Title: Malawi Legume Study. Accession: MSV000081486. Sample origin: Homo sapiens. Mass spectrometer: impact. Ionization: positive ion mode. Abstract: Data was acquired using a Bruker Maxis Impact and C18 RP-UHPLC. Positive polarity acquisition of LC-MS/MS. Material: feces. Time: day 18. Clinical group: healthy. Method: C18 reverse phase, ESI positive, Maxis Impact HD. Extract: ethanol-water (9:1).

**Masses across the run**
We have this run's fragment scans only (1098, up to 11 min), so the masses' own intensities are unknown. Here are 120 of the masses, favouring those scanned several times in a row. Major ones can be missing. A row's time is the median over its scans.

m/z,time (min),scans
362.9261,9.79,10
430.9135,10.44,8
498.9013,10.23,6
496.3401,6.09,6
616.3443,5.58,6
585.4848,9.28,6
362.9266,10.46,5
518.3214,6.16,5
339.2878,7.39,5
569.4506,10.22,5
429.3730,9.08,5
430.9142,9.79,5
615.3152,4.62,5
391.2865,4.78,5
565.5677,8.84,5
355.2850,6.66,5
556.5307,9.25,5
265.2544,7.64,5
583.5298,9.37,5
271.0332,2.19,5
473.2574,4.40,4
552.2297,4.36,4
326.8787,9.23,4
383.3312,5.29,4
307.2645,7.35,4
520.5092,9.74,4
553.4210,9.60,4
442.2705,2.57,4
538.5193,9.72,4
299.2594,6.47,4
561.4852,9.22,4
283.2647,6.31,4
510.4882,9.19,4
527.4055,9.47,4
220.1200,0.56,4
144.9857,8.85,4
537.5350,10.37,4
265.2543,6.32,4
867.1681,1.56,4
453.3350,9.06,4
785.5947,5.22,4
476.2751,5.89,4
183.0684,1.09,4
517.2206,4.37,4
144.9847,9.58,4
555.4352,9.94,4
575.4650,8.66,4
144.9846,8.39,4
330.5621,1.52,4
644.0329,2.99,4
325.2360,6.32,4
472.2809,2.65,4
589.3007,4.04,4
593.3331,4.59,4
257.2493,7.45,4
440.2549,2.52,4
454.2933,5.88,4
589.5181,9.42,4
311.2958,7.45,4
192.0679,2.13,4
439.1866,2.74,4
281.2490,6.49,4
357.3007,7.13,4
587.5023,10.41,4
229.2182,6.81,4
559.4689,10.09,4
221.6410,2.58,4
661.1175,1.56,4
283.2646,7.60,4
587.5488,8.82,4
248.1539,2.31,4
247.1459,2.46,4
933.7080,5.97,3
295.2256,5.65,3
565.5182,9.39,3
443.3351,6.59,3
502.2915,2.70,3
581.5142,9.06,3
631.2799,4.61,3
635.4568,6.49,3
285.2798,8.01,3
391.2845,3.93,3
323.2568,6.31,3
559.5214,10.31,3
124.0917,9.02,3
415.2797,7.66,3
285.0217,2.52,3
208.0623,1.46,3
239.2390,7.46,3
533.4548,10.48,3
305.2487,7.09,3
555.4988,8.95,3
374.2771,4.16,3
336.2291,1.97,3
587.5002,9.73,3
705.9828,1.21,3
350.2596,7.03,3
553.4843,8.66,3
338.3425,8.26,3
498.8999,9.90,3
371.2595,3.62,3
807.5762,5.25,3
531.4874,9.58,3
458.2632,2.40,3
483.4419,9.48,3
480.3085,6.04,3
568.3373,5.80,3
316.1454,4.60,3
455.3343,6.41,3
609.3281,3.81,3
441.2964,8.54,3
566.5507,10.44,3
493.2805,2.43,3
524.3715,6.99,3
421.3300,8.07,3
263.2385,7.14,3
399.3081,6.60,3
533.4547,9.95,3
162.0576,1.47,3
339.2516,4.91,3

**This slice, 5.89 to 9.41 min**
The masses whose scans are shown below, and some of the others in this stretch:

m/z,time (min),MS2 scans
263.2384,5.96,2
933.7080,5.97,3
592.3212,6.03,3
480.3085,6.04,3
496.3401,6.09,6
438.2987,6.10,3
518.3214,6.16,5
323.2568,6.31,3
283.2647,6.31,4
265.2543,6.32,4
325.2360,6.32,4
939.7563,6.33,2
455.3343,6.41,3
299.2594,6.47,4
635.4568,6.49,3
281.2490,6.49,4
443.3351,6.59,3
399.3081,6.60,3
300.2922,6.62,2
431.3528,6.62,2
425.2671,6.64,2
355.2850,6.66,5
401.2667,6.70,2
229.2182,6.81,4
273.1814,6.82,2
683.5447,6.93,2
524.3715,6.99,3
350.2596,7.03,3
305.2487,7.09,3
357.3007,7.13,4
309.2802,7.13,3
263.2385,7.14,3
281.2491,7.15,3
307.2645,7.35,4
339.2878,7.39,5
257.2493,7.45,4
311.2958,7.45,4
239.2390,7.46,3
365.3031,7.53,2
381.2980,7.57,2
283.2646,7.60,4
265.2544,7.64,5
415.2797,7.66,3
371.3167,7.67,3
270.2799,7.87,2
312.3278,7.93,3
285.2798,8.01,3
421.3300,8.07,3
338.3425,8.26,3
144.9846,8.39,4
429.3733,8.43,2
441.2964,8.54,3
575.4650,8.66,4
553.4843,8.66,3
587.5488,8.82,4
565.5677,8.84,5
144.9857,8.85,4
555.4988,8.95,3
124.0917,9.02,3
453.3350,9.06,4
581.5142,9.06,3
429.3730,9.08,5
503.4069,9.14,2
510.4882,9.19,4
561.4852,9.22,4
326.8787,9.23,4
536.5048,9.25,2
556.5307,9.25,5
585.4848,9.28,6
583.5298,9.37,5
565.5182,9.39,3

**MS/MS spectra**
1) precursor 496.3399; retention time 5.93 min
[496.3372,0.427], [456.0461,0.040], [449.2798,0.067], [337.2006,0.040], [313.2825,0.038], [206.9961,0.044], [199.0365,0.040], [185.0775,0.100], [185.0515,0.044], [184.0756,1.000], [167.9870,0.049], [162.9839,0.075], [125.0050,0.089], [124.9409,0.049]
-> Composition C24H51NO7P+; not identified further. Class: Glycerophospholipids.
Peak assignments:
  184.0756 C12H10NO+
  496.3372 C24H51NO7P+ precursor

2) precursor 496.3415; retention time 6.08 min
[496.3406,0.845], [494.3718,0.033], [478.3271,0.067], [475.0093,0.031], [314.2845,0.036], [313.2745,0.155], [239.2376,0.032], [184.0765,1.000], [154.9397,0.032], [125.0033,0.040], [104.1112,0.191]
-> Composition C24H51NO7P+; not identified further. Class: Glycerophospholipids.
Peak assignments:
  184.0765 C12H10NO+
  313.2745 C19H37O3+
  478.3271 C24H49NO6P+ loss of H2O
  496.3406 C24H51NO7P+ precursor

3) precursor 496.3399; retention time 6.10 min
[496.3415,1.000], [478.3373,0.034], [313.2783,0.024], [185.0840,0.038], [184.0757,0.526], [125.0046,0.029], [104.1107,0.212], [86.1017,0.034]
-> Composition C24H51NO7P+; not identified further. Class: Glycerophospholipids.
Peak assignments:
  184.0757 C12H10NO+
  496.3415 C24H51NO7P+ precursor

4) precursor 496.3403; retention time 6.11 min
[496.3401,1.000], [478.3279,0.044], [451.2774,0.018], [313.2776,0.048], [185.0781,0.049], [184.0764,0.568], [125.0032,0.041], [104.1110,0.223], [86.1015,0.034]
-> [M+H]+ of LPC 16:0, C24H50NO7P; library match, given at the level the spectrum supports. The spectrum gives chain length, not branching or attachment site. Belongs to lysophosphatidylcholine.
Peak assignments:
  184.0764 C12H10NO+
  478.3279 C24H49NO6P+ loss of H2O
  496.3401 C24H51NO7P+ precursor

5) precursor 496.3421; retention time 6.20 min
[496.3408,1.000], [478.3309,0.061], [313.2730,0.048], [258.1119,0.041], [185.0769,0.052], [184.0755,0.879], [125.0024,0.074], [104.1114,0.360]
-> C24H51NO7P, seen as [M]+: LPC 16:0. Class: lysophosphatidylcholine.
Peak assignments:
  184.0755 C12H10NO+
  313.2730 C19H37O3+
  478.3309 C24H49NO6P+ loss of H2O
  496.3408 C24H51NO7P+ precursor

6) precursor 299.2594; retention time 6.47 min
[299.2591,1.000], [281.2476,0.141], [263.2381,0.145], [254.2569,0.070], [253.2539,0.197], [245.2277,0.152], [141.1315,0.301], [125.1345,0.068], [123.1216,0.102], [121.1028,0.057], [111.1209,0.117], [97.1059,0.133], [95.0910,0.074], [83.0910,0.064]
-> Composition C18H35O3+; not identified further. A better scan would help confirm this.

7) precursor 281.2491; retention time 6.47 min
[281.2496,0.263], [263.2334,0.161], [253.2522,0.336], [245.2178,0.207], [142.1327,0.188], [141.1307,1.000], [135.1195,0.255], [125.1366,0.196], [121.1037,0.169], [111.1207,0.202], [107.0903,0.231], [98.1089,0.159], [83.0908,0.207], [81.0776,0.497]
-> Composition C18H33O2+; not identified further. A better scan would help confirm this. Much of the strong signal is not assigned to this ion.

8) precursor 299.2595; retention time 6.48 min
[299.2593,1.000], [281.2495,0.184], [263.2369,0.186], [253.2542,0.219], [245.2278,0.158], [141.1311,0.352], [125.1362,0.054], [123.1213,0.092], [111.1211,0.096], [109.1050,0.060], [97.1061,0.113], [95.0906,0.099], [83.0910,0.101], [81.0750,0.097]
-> Composition C18H35O3+; not identified further. A better scan would help confirm this.

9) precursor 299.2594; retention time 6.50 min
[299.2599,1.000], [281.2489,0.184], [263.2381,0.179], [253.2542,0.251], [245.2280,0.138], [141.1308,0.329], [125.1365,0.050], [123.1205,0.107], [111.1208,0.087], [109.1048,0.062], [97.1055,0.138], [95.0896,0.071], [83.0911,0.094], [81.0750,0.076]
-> Composition C18H35O3+; not identified further. A better scan would help confirm this.

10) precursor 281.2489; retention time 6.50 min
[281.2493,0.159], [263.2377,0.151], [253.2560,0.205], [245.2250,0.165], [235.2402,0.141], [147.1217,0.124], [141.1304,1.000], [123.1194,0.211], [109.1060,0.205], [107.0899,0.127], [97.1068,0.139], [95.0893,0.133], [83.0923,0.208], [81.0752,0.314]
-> Composition C18H33O2+; not identified further. A better scan would help confirm this. Much of the strong signal is not assigned to this ion.

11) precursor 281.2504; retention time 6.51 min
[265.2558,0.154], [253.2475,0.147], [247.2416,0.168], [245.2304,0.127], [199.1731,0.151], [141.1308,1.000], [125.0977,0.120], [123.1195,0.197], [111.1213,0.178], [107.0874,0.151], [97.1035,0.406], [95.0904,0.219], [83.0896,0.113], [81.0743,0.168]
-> The ion at 141.1308 would be the monomer if this is a proton-bound dimer. Losses from the precursor: 2 H2O to 245.2304. No formula scored well. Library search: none.

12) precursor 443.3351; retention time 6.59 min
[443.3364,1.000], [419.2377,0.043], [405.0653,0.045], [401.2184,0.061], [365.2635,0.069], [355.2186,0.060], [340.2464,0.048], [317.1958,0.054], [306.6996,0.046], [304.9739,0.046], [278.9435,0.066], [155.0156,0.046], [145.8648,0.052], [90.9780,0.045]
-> Tentative composition C23H48NaO6+. Another ion of the same compound would help confirm this.

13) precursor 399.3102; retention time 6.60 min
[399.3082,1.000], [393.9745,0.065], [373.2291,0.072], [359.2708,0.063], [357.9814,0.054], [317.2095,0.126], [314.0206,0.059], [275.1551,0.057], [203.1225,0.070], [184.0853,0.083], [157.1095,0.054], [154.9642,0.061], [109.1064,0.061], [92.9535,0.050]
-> Tentative composition C21H44NaO5+. Another ion of the same compound would help confirm this.

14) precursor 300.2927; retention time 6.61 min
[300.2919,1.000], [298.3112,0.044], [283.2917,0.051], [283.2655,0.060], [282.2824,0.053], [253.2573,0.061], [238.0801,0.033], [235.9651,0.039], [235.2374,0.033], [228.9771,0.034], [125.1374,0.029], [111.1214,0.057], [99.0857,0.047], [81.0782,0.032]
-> Tentative composition C18H38NO2+. A better scan would help confirm this.

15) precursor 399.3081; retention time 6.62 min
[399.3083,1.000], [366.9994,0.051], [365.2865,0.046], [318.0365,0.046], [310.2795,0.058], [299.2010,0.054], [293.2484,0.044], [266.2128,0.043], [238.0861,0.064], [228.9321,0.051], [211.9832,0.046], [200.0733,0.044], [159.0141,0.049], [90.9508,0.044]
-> Tentative composition C21H44NaO5+. Another ion of the same compound would help confirm this.

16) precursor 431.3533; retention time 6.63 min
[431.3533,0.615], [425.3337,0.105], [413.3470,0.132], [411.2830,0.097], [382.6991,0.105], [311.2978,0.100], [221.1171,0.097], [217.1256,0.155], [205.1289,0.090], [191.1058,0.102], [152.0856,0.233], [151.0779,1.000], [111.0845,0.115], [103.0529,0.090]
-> Tentative composition C28H47O3+. Much of the strong signal is not assigned to this ion.

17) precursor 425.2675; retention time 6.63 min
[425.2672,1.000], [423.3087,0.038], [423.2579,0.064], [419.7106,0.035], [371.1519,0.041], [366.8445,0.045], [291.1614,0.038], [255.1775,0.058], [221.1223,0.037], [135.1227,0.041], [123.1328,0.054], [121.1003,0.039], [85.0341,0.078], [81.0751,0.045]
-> Tentative composition C27H37O4+. A better scan would help confirm this.

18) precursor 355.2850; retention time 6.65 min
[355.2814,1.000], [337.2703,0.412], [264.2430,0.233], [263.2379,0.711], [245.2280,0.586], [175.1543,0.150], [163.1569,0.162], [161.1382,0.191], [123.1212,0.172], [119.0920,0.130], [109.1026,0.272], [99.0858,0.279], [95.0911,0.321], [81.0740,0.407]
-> Likely the lipid MG 18:2 (C21H38O4, [M+H]+).

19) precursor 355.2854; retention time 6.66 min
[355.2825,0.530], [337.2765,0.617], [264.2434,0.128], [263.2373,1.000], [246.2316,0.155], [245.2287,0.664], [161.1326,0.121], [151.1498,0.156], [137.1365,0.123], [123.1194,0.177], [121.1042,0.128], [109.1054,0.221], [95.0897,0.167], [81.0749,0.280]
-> Composition C21H39O4+; not identified further. A better scan would help confirm this.

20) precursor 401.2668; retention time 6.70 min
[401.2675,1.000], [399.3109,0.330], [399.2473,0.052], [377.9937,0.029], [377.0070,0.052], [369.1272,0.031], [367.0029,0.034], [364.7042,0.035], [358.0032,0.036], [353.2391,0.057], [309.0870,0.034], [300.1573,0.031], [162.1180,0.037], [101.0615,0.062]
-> Tentative composition C23H38NaO4+. Another ion of the same compound would help confirm this.

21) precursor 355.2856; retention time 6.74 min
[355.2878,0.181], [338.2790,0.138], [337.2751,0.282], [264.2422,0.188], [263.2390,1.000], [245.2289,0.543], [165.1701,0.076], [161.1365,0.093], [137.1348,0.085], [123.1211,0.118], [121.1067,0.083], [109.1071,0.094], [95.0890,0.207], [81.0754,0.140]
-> Likely the lipid MG 18:2 (C21H38O4, [M+H]+).
Peak assignments:
  263.2390 C18H31O+ loss of C3H8O3
  337.2751 C21H37O3+ loss of H2O
  355.2878 C21H39O4+ precursor

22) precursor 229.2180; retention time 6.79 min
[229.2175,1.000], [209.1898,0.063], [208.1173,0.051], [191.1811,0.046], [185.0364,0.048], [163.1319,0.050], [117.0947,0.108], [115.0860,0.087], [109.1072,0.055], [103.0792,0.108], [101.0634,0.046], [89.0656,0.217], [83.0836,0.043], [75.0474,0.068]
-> Composition C14H29O2+; not identified further. A better scan would help confirm this.

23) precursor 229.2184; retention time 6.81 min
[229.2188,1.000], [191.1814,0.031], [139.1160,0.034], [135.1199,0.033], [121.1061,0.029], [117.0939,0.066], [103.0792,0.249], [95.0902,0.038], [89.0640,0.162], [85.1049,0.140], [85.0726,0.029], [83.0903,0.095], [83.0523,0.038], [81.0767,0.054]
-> No formula scored well. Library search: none.

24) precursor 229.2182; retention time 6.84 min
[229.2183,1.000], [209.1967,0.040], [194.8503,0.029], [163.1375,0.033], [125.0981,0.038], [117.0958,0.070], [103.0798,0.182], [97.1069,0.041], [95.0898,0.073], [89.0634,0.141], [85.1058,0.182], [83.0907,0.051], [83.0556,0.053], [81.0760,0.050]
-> Likely formula C14H28O2 ([M+H]+, ion C14H29O2+).

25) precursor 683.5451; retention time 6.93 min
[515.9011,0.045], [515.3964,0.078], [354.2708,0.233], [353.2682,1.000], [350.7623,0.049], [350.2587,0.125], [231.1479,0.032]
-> Composition C38H76NaO8+; not identified further.
Peak assignments:
  515.3964 C29H55O7+

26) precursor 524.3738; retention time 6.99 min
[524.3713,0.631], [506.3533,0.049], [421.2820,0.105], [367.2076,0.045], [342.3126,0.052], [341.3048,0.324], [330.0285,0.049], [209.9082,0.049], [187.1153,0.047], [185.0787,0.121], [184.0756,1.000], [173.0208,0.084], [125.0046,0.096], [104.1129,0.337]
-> Composition C26H55NO7P+; not identified further. Class: Glycerophospholipids.
Peak assignments:
  173.0208 C3H10O6P+
  184.0756 C12H10NO+
  341.3048 C21H41O3+
  524.3713 C26H55NO7P+ precursor

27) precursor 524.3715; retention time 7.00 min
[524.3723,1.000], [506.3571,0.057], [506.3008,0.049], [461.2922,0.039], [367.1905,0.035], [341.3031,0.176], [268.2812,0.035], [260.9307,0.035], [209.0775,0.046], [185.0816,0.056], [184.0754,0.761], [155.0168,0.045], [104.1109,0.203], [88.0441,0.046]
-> Composition C26H55NO7P+; not identified further. Class: Glycerophospholipids.
Peak assignments:
  184.0754 C12H10NO+
  341.3031 C21H41O3+
  367.1905 C16H32O7P+
  506.3571 C26H53NO6P+ loss of H2O
  524.3723 C26H55NO7P+ precursor

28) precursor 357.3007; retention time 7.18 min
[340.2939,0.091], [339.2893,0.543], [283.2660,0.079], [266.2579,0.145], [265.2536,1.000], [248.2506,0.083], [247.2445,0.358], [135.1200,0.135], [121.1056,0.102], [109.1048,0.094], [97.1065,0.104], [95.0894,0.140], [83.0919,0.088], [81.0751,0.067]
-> MG 18:1, C21H40O4, [M+H]+ (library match). Belongs to monoacylglycerol.
Peak assignments:
  265.2536 C18H33O+ loss of C3H8O3
  339.2893 C21H39O3+ loss of H2O

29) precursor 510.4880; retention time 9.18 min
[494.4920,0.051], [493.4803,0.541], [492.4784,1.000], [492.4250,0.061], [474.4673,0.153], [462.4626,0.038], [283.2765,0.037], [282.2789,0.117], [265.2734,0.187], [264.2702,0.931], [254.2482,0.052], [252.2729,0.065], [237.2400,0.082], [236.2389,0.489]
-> Level 3: Cer 32:1;O2 | C32H63NO3 | [M+H]+.
Peak assignments:
  236.2389 C16H30N+
  254.2482 C16H32NO+
  264.2702 C18H34N+
  282.2789 C18H36NO+
  474.4673 C32H60NO+ loss of 2 H2O
  492.4784 C32H62NO2+ loss of H2O

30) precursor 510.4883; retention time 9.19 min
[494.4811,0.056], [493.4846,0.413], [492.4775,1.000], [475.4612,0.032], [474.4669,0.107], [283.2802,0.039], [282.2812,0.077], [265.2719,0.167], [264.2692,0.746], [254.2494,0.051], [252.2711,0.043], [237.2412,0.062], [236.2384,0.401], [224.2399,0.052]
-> [M+H]+ of Cer 32:1;O2, C32H63NO3 (rule-based lipid annotation).
Peak assignments:
  236.2384 C16H30N+
  254.2494 C16H32NO+
  264.2692 C18H34N+
  282.2812 C18H36NO+
  474.4669 C32H60NO+ loss of 2 H2O
  492.4775 C32H62NO2+ loss of H2O

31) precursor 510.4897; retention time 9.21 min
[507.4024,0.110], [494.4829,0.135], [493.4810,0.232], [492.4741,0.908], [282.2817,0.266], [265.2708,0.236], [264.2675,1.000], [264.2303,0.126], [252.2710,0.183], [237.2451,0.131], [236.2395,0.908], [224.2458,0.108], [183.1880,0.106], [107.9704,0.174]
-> Level 3: Cer 32:1;O2 | C32H63NO3 | [M+H]+.
Peak assignments:
  264.2303 C17H30NO+
  264.2675 C18H34N+
  492.4741 C32H62NO2+ loss of H2O

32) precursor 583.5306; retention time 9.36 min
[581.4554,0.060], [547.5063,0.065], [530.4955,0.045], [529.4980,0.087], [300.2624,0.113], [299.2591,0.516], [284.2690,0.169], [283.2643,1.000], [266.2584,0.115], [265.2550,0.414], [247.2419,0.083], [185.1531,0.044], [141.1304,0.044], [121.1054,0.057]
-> Likely formula C36H70O5 ([M+H]+, ion C36H71O5+). Class: Fatty Acyls.
Peak assignments:
  185.1531 C11H21O2+
  247.2419 C18H31+
  283.2643 C18H35O2+
  299.2591 C18H35O3+
  529.4980 C36H65O2+ loss of 3 H2O
  547.5063 C36H67O3+ loss of 2 H2O
Possible structures for C36H70O5 [M+H]+ (probability):
  12-(12-hydroxyoctadecanoyloxy)octadecanoic acid, CCCCCCC(O)CCCCCCCCCCC(=O)OC(CCCCCC)CCCCCCCCCCC(=O)O 0.13
  12-(7-hydroxyoctadecanoyloxy)octadecanoic acid, CCCCCCCCCCCC(O)CCCCCC(=O)OC(CCCCCC)CCCCCCCCCCC(=O)O 0.06
  not listed 0.81

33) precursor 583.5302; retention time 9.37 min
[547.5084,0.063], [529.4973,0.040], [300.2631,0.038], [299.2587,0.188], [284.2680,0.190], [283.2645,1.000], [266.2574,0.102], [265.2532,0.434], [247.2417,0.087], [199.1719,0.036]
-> Likely formula C36H70O5 ([M+H]+, ion C36H71O5+). Class: Fatty Acyls.
Peak assignments:
  247.2417 C18H31+
  265.2532 C18H33O+
  283.2645 C18H35O2+
  299.2587 C18H35O3+
  529.4973 C36H65O2+ loss of 3 H2O
  547.5084 C36H67O3+ loss of 2 H2O
Possible structures for C36H70O5 [M+H]+ (probability):
  12-(12-hydroxyoctadecanoyloxy)octadecanoic acid, CCCCCCC(O)CCCCCCCCCCC(=O)OC(CCCCCC)CCCCCCCCCCC(=O)O 0.13
  12-(7-hydroxyoctadecanoyloxy)octadecanoic acid, CCCCCCCCCCCC(O)CCCCCC(=O)OC(CCCCCC)CCCCCCCCCCC(=O)O 0.06
  not listed 0.81

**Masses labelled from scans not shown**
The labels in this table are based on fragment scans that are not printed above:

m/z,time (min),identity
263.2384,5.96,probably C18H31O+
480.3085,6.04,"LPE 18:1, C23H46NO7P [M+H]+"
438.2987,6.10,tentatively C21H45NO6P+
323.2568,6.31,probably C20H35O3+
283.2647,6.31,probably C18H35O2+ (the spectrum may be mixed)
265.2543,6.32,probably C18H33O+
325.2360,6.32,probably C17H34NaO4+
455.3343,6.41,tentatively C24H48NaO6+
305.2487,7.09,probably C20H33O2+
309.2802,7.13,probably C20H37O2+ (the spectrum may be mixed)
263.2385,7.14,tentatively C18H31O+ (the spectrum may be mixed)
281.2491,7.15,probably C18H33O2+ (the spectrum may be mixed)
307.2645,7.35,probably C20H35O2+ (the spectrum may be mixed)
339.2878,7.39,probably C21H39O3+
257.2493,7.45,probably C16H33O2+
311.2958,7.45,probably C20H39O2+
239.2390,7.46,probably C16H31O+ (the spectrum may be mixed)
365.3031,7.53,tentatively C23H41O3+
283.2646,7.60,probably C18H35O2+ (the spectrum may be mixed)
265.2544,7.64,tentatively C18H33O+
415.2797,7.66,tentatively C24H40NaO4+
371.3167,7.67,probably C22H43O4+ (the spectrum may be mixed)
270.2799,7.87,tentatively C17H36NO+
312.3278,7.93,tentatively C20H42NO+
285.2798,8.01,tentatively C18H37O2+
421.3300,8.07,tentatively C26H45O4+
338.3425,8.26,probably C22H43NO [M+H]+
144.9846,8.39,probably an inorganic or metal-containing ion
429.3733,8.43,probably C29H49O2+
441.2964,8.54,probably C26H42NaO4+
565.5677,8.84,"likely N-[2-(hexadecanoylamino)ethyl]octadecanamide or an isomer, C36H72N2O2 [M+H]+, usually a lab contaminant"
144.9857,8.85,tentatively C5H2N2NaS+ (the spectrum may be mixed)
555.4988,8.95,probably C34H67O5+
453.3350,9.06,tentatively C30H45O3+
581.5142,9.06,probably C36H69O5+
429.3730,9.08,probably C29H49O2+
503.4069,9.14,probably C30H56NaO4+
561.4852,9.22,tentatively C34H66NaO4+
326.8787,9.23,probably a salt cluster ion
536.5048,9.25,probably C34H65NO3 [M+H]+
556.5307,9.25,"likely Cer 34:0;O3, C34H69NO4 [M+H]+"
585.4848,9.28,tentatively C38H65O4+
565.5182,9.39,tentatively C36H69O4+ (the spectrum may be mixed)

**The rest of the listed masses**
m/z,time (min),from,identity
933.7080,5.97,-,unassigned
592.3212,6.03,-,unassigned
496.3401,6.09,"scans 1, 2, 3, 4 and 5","putatively LPC 16:0, C24H50NO7P [M+H]+"
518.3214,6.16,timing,probably [M+Na]+ of the molecule that gives 496.3401 (putatively LPC 16:0)
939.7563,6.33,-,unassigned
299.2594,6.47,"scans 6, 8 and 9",probably C18H35O3+
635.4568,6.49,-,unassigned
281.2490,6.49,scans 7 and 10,probably C18H33O2+ (the spectrum may be mixed)
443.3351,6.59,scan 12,tentatively C23H48NaO6+
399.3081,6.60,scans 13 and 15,tentatively C21H44NaO5+
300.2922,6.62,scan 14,tentatively C18H38NO2+
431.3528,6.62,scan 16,tentatively C28H47O3+ (the spectrum may be mixed)
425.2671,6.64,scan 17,tentatively C27H37O4+
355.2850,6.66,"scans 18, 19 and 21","likely MG 18:2, C21H38O4 [M+H]+"
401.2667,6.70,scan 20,tentatively C23H38NaO4+
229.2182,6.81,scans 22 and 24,probably C14H28O2 [M+H]+
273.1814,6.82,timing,probably [M+2Na-H]+ of the molecule that gives 229.2182 (C14H28O2)
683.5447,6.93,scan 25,C38H76NaO8+
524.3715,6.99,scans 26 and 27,C26H55NO7P+
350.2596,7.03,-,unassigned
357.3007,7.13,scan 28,"putatively MG 18:1, C21H40O4 [M+H]+"
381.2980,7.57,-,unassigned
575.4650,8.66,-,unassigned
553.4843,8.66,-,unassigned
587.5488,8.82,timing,"probably [M+Na]+ of the molecule that gives 565.5677 (likely N-[2-(hexadecanoylamino)ethyl]octadecanamide or an isomer), usually a lab contaminant"
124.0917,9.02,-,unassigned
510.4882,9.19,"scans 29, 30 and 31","Cer 32:1;O2, C32H63NO3 [M+H]+"
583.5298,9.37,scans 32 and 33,probably C36H70O5 [M+H]+

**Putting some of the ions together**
- At 6.09 min, 2 masses probably come from one molecule, putatively LPC 16:0 (C24H50NO7P): 496.3401 [M+H]+ and 518.3214 [M+Na]+.
- At 6.81 min, 2 masses probably come from one molecule, C14H28O2: 229.2182 [M+H]+ and 273.1814 [M+2Na-H]+.
- At 8.84 min, 2 masses probably come from one molecule, likely N-[2-(hexadecanoylamino)ethyl]octadecanamide or an isomer (C36H72N2O2), usually a lab contaminant: 565.5677 [M+H]+ and 587.5488 [M+Na]+.